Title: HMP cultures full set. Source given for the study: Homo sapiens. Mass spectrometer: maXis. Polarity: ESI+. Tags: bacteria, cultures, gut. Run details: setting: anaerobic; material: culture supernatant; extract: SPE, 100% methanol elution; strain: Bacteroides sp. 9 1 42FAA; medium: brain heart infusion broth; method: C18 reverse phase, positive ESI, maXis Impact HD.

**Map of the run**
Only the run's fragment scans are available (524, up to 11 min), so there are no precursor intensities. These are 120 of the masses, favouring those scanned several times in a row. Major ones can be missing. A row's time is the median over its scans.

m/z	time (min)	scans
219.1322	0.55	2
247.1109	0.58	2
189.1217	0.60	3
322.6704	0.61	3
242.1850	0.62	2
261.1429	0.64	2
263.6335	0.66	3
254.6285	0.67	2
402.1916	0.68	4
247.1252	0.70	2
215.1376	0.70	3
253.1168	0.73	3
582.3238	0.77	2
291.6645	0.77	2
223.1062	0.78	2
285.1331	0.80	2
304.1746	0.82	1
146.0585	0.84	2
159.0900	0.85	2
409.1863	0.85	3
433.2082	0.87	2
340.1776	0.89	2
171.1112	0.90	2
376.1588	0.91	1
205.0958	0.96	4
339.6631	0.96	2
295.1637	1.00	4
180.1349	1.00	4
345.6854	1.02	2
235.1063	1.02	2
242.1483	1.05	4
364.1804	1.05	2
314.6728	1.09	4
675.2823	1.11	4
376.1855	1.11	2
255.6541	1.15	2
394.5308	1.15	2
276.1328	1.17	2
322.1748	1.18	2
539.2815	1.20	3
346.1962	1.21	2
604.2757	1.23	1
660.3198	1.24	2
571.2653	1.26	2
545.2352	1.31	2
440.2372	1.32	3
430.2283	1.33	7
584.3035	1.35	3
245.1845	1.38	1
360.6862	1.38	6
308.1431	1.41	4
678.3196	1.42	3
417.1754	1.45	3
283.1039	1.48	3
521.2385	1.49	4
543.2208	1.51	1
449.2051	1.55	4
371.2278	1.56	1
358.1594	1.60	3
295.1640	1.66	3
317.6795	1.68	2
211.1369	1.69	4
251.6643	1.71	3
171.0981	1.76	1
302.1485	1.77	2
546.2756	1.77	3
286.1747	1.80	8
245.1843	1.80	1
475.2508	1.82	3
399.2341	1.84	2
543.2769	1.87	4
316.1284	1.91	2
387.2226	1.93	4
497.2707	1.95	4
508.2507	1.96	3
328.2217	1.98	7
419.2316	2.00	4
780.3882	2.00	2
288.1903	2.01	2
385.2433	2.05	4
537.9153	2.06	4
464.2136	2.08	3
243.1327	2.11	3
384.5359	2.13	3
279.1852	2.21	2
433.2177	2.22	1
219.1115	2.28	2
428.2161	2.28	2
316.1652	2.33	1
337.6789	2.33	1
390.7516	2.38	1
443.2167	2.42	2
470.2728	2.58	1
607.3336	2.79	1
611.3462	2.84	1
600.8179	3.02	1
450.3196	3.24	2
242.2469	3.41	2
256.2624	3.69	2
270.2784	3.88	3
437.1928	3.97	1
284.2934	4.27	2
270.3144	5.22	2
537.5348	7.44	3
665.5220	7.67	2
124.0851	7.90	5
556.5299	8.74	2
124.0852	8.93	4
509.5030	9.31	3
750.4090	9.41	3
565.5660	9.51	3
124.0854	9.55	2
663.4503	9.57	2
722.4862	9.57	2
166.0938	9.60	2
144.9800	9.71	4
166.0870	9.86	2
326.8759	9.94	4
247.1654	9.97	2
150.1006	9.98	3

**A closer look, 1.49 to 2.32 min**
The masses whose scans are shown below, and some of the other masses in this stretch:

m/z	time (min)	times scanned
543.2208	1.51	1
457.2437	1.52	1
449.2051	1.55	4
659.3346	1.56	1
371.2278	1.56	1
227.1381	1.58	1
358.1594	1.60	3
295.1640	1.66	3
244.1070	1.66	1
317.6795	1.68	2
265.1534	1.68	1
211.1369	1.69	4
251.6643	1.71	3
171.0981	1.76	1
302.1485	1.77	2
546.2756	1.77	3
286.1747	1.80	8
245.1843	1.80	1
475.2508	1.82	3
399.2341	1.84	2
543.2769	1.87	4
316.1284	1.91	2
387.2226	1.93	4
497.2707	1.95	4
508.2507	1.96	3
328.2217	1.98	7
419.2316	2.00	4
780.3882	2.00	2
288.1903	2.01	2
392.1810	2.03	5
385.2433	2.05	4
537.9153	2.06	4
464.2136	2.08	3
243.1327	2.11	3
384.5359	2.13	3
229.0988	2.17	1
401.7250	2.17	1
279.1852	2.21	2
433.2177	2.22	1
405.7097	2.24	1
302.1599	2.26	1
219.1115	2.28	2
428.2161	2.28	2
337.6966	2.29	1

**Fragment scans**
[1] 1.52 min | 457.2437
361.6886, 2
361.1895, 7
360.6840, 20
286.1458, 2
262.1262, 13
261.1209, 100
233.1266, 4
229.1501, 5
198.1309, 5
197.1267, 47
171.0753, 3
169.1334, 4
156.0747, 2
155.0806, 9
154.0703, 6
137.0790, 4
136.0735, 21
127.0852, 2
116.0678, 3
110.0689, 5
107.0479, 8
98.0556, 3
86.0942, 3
[M+H]+ of C24H32N4O5; a weak lead is Mabetailiamide, CC(C)C1NC(=O)C2CCCN2C(=O)C(Cc2ccc(O)cc2)NC(=O)C2CCCN2C1=O or something close to it. Likely class: Carboxylic acids and derivatives.
Peak formulas, by exact mass: m/z 107.0479 C7H7O+; m/z 154.0703 C4H12NO5+; m/z 155.0806 C7H11N2O2+; m/z 197.1267 C10H17N2O2+; m/z 233.1266 C13H17N2O2+; m/z 261.1209 C14H17N2O3+; m/z 361.1895 C23H25N2O2+

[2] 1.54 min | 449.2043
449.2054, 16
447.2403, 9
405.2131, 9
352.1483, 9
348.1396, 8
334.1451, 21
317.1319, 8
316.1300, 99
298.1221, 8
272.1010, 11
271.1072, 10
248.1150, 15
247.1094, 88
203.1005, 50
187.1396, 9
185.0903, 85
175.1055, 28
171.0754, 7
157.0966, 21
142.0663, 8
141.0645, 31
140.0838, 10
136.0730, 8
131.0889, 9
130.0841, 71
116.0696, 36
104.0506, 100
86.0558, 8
Ion formula probably C18H33N4O7S+.
Peak formulas, by exact mass: m/z 116.0696 C5H10NO2+; m/z 141.0645 C6H9N2O2+; m/z 157.0966 C7H13N2O2+; m/z 171.0754 C7H11N2O3+; m/z 185.0903 C8H13N2O3+; m/z 203.1005 C8H15N2O4+; m/z 247.1094 C10H19N2O3S+; m/z 298.1221 C13H20N3O3S+; m/z 352.1483 C16H22N3O6+; m/z 405.2131 C17H33N4O5S+ (loss of CO2); m/z 449.2054 precursor

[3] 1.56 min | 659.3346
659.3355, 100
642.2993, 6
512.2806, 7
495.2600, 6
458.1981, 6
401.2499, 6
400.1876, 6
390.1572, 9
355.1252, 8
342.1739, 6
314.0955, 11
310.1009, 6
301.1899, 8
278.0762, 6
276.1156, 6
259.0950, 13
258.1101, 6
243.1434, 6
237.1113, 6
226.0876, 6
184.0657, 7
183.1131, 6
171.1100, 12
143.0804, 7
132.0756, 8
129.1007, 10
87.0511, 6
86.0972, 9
C27H47N8O11+; most likely C27H46N8O11 as [M+H]+. No structure assigned. A better scan would help confirm this.
Peak formulas, by exact mass: m/z 86.0972 C5H12N+; m/z 132.0756 C4H10N3O2+; m/z 143.0804 C6H11N2O2+; m/z 183.1131 C9H15N2O2+; m/z 243.1434 C10H19N4O3+; m/z 276.1156 C5H18N5O8+; m/z 301.1899 C18H25N2O2+; m/z 390.1572 C9H24N7O10+

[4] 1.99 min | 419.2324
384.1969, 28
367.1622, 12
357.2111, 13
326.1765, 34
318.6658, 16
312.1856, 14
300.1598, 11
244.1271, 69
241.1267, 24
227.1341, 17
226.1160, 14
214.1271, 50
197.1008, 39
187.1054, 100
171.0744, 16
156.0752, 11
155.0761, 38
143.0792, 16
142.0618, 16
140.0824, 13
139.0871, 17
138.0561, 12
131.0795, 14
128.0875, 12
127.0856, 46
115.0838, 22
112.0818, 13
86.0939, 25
Small ions: 139.0871 C7H11N2O+. No formula scored well. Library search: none.

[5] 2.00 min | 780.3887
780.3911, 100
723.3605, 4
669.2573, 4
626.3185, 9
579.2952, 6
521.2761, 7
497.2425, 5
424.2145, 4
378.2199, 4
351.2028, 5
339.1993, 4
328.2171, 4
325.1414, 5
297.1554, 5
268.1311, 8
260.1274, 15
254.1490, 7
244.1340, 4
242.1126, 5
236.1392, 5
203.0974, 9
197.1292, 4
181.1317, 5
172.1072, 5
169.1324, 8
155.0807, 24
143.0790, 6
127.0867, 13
C34H54N9O12+; most likely C34H53N9O12 as [M+H]+. No structure assigned. A better scan would help confirm this.
Peak formulas, by exact mass: m/z 127.0867 C6H11N2O+; m/z 155.0807 C7H11N2O2+; m/z 169.1324 C9H17N2O+; m/z 172.1072 C7H14N3O2+; m/z 197.1292 C10H17N2O2+; m/z 236.1392 C12H18N3O2+; m/z 254.1490 C12H20N3O3+; m/z 260.1274 C15H18NO3+; m/z 579.2952 C23H43N6O11+; m/z 723.3605 C32H51N8O11+ (loss of C2H3NO); m/z 780.3911 precursor

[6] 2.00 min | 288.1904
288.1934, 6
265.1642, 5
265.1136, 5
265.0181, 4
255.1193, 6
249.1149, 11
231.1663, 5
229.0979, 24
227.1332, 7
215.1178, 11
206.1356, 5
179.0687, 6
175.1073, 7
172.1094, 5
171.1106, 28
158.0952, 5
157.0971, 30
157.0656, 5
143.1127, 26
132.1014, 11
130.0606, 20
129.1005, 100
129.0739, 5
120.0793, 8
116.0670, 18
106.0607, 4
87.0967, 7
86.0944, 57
Composition C13H26N3O4+; not identified further. A better scan would help confirm this. Much of the strong signal is not assigned to this ion.

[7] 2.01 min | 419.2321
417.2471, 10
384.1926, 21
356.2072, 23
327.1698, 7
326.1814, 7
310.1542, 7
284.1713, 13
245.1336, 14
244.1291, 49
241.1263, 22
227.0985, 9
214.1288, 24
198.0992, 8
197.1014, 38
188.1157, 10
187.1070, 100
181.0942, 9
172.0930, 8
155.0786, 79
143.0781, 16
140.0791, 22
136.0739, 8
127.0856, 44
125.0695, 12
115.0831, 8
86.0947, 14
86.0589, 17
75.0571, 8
Neutral losses: H2O + NH3 to 384.1926. Small ions: 86.0589 C4H8NO+. No formula scored well. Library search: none.

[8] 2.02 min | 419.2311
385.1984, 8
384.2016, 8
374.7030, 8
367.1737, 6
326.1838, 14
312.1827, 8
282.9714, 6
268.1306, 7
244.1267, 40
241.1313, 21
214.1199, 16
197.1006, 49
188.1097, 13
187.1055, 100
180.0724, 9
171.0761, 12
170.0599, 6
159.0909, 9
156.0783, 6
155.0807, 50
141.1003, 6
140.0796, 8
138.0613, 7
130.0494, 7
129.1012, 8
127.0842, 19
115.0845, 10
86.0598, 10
Small ions: 159.0909 C10H11N2+, 130.0494 C5H8NO3+, 86.0598 C4H8NO+. No formula scored well. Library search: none.

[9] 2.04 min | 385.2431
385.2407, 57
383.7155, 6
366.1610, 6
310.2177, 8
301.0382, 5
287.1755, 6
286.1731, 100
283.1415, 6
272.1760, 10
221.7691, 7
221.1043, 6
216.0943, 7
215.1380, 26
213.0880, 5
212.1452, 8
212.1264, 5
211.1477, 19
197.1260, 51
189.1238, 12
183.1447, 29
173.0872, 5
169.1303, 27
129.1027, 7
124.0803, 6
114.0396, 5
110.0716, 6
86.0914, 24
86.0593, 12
Ion formula probably C18H33N4O5+.
Peak formulas, by exact mass: m/z 86.0593 C4H8NO+; m/z 110.0716 C5H8N3+; m/z 129.1027 C6H13N2O+; m/z 189.1238 C8H17N2O3+; m/z 211.1477 C16H19+; m/z 212.1264 C11H18NO3+; m/z 213.0880 C9H13N2O4+; m/z 215.1380 C10H19N2O3+; m/z 272.1760 C16H22N3O+; m/z 286.1731 C13H24N3O4+ (loss of C5H9NO); m/z 385.2407 precursor

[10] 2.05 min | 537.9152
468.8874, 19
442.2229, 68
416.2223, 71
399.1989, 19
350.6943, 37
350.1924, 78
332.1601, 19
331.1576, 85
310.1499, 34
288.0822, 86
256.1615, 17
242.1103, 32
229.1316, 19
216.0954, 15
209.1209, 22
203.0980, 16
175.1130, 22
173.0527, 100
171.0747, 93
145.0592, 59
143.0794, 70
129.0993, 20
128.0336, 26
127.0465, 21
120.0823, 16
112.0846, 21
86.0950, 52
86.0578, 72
Small ions: 145.0592 C5H9N2O3+, 128.0336 C5H6NO3+, 86.0950 C5H12N+. Often a marker: 86.0950 (leucine or isoleucine immonium); isomers are possible. No formula scored well. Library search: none.

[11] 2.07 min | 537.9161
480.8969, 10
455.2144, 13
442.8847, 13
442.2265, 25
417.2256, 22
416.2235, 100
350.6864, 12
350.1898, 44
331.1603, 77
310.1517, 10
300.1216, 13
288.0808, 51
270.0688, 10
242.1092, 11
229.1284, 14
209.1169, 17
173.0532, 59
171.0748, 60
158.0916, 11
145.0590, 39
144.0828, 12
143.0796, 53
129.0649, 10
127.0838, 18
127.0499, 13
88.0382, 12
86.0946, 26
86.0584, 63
Small ions: 88.0382 C3H6NO2+. No formula scored well. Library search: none.

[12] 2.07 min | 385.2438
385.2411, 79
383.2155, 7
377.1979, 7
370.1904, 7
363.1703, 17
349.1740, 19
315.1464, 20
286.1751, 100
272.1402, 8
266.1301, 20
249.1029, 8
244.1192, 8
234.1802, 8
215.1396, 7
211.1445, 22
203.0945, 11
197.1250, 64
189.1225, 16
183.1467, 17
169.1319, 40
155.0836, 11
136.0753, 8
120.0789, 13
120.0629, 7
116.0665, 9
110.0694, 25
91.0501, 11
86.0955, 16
Ion formula probably C18H33N4O5+.
Peak formulas, by exact mass: m/z 86.0955 C5H12N+; m/z 91.0501 C2H7N2O2+; m/z 136.0753 C8H10NO+; m/z 169.1319 C9H17N2O+; m/z 189.1225 C8H17N2O3+; m/z 197.1250 C5H17N4O4+; m/z 203.0945 C12H13NO2+•; m/z 211.1445 C11H19N2O2+; m/z 215.1396 C10H19N2O3+; m/z 234.1802 C10H24N3O3+; m/z 286.1751 C13H24N3O4+ (loss of C5H9NO); m/z 385.2411 precursor

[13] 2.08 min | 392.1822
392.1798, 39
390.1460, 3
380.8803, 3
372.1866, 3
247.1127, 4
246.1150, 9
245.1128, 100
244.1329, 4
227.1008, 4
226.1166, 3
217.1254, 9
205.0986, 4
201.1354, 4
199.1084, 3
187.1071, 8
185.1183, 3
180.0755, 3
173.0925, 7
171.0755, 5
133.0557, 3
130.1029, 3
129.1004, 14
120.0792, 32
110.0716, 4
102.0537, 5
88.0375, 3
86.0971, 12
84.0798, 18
Ion formula probably C19H26N3O6+.
Possible structures for C19H25N3O6 [M+H]+ (probability): NC(Cc1ccccc1)C(=O)N1CCC(C(=O)NC(CC(=O)O)C(=O)O)CC1 0.39; something else 0.61
Peak formulas, by exact mass: m/z 84.0798 C5H10N+; m/z 86.0971 C5H12N+; m/z 102.0537 C4H8NO2+; m/z 171.0755 C7H11N2O3+; m/z 173.0925 C7H13N2O3+; m/z 187.1071 C8H15N2O3+; m/z 244.1329 C15H18NO2+; m/z 245.1128 C10H17N2O5+; m/z 392.1798 precursor

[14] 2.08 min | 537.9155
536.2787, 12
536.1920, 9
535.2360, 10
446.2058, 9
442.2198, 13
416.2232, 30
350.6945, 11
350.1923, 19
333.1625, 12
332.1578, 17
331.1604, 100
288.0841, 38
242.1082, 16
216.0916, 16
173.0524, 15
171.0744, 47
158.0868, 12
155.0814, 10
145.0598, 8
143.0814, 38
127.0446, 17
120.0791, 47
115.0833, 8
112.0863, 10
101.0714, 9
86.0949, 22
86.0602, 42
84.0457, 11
Small ions: 145.0598 C5H9N2O3+, 101.0714 C4H9N2O+, 86.0602 C4H8NO+. No formula scored well. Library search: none.

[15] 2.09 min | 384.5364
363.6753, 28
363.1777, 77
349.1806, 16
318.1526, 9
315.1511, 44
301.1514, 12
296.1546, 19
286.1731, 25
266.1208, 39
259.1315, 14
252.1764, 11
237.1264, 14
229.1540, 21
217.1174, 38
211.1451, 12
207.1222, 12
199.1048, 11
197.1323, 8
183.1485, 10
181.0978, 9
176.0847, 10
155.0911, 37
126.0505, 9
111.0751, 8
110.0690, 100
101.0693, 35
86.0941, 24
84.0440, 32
Small ions: 84.0440 C4H6NO+. Often a marker: 84.0440 (glutamate or glutamine fragment); isomers are possible. No formula scored well. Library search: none.

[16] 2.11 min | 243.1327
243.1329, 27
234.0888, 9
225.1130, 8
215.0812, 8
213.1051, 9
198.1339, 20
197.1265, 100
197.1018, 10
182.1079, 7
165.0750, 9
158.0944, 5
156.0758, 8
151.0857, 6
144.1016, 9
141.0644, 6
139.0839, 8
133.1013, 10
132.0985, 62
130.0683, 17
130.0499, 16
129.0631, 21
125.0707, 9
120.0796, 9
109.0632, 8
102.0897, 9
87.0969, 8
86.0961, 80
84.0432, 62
C11H19N2O4+; most likely C11H18N2O4 as [M+H]+. No structure assigned. A better scan would help confirm this.
Possible structures for C11H18N2O4 [M+H]+ (probability): Pyroglutamylleucine, CC(C)CC(NC(=O)C1CCC(=O)N1)C(=O)O 0.29; PyroglutamylIsoleucine, CCC(C)C(NC(=O)C1CCC(=O)N1)C(=O)O 0.08; 2-[(5-oxopyrrolidine-2-carbonyl)amino]hexanoic acid, CCCCC(NC(=O)C1CCC(=O)N1)C(=O)O 0.05; something else 0.58
Peak formulas, by exact mass: m/z 84.0432 C4H6NO+; m/z 86.0961 C5H12N+; m/z 125.0707 C6H9N2O+; m/z 130.0499 C5H8NO3+; m/z 141.0644 C6H9N2O2+; m/z 144.1016 C7H14NO2+ (loss of C4H5NO2); m/z 151.0857 C8H11N2O+ (loss of C3H8O3); m/z 197.1265 C10H17N2O2+ (loss of CH2O2); m/z 243.1329 precursor

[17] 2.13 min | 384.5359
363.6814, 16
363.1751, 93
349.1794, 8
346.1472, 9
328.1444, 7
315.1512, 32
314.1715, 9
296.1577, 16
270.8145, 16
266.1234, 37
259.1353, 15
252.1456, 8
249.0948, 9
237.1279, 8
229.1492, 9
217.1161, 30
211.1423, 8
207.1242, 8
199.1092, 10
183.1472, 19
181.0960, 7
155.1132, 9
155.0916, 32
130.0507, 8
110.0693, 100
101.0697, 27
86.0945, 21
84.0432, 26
Small ions: 101.0697 C4H9N2O+. No formula scored well. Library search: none.

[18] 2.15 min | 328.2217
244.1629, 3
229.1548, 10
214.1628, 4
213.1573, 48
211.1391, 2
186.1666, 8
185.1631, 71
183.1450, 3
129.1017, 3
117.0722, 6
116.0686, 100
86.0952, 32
Composition C16H30N3O4+; not identified further. A better scan would help confirm this. Much of the strong signal is not assigned to this ion.

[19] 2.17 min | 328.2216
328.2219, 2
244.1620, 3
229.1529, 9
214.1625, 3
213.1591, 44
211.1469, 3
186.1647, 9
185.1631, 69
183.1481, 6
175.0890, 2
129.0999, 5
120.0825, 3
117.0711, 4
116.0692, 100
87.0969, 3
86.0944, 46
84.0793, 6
C16H30N3O4+; most likely C16H29N3O4 as [M+H]+. No structure assigned.
Possible structures for C16H29N3O4 [M+H]+ (probability): Val-Leu-Pro, CC(C)CC(NC(=O)C(N)C(C)C)C(=O)N1CCCC1C(=O)O 0.29; Val-Ile-Pro, CCC(C)C(NC(=O)C(N)C(C)C)C(=O)N1CCCC1C(=O)O 0.14; Ile-Val-Pro, CCC(C)C(N)C(=O)NC(C(=O)N1CCCC1C(=O)O)C(C)C 0.06; Leu-Val-Pro, CC(C)CC(N)C(=O)NC(C(=O)N1CCCC1C(=O)O)C(C)C 0.05; something else 0.46
Peak formulas, by exact mass: m/z 116.0692 C5H10NO2+; m/z 183.1481 C10H19N2O+; m/z 185.1631 C10H21N2O+; m/z 213.1591 C11H21N2O2+; m/z 229.1529 C11H21N2O3+ (loss of C5H9NO); m/z 328.2219 precursor

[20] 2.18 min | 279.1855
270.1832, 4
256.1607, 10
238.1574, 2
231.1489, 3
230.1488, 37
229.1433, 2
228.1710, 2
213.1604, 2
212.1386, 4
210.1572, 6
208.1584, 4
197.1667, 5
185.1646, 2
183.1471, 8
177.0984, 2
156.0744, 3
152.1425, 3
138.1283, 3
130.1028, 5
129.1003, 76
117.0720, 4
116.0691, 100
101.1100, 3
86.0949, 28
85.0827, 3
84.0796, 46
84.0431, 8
Ion formula probably C19H23N2+. A better scan would help confirm this. Much of the strong signal is not assigned to this ion.

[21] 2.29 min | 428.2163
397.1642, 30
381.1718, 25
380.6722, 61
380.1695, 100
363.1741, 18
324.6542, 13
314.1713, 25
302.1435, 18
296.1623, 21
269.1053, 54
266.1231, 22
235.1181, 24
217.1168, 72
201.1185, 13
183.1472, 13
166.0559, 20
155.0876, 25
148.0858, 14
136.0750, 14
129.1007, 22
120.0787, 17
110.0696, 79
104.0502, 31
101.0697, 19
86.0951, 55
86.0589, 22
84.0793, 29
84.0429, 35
Small ions: 104.0502 C7H6N+, 101.0697 C4H9N2O+, 86.0951 C5H12N+, 86.0589 C4H8NO+, 84.0793 C5H10N+. Often a marker: 86.0951 (leucine or isoleucine immonium), 84.0793 (lysine or pipecolate immonium); isomers are possible. No formula scored well. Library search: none.

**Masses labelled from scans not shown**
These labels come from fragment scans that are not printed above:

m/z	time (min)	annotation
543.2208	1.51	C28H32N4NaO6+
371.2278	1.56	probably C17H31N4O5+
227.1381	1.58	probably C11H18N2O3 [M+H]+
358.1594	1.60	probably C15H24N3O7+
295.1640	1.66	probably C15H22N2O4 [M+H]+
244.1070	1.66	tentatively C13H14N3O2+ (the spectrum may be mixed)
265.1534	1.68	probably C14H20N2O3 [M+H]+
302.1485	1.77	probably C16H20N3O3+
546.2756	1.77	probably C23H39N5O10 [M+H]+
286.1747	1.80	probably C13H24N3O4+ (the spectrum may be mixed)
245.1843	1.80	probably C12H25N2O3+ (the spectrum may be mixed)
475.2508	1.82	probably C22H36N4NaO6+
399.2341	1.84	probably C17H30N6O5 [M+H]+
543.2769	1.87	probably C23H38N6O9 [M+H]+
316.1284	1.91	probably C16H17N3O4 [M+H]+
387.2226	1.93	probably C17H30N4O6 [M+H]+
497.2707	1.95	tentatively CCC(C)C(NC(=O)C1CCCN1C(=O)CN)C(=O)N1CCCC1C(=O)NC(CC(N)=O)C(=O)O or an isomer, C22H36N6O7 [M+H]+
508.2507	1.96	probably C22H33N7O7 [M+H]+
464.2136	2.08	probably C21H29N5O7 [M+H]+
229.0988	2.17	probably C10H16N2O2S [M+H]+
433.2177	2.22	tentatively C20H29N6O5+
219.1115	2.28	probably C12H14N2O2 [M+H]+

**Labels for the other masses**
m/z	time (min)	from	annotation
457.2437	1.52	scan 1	tentatively Mabetailiamide or an isomer, C24H32N4O5 [M+H]+
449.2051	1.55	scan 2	tentatively C18H33N4O7S+
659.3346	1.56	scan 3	probably C27H46N8O11 [M+H]+
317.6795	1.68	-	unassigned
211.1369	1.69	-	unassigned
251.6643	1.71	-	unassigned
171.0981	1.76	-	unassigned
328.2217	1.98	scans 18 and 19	probably C16H29N3O4 [M+H]+
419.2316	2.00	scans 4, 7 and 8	unassigned
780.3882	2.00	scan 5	probably C34H53N9O12 [M+H]+
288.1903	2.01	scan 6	probably C13H26N3O4+ (the spectrum may be mixed)
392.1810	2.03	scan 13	tentatively C19H26N3O6+
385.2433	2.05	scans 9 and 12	tentatively C18H33N4O5+
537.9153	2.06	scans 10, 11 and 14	unassigned
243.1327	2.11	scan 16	probably C11H18N2O4 [M+H]+
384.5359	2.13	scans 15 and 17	unassigned
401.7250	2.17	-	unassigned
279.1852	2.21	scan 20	tentatively C19H23N2+ (the spectrum may be mixed)
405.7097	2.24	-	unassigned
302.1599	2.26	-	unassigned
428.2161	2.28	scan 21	unassigned
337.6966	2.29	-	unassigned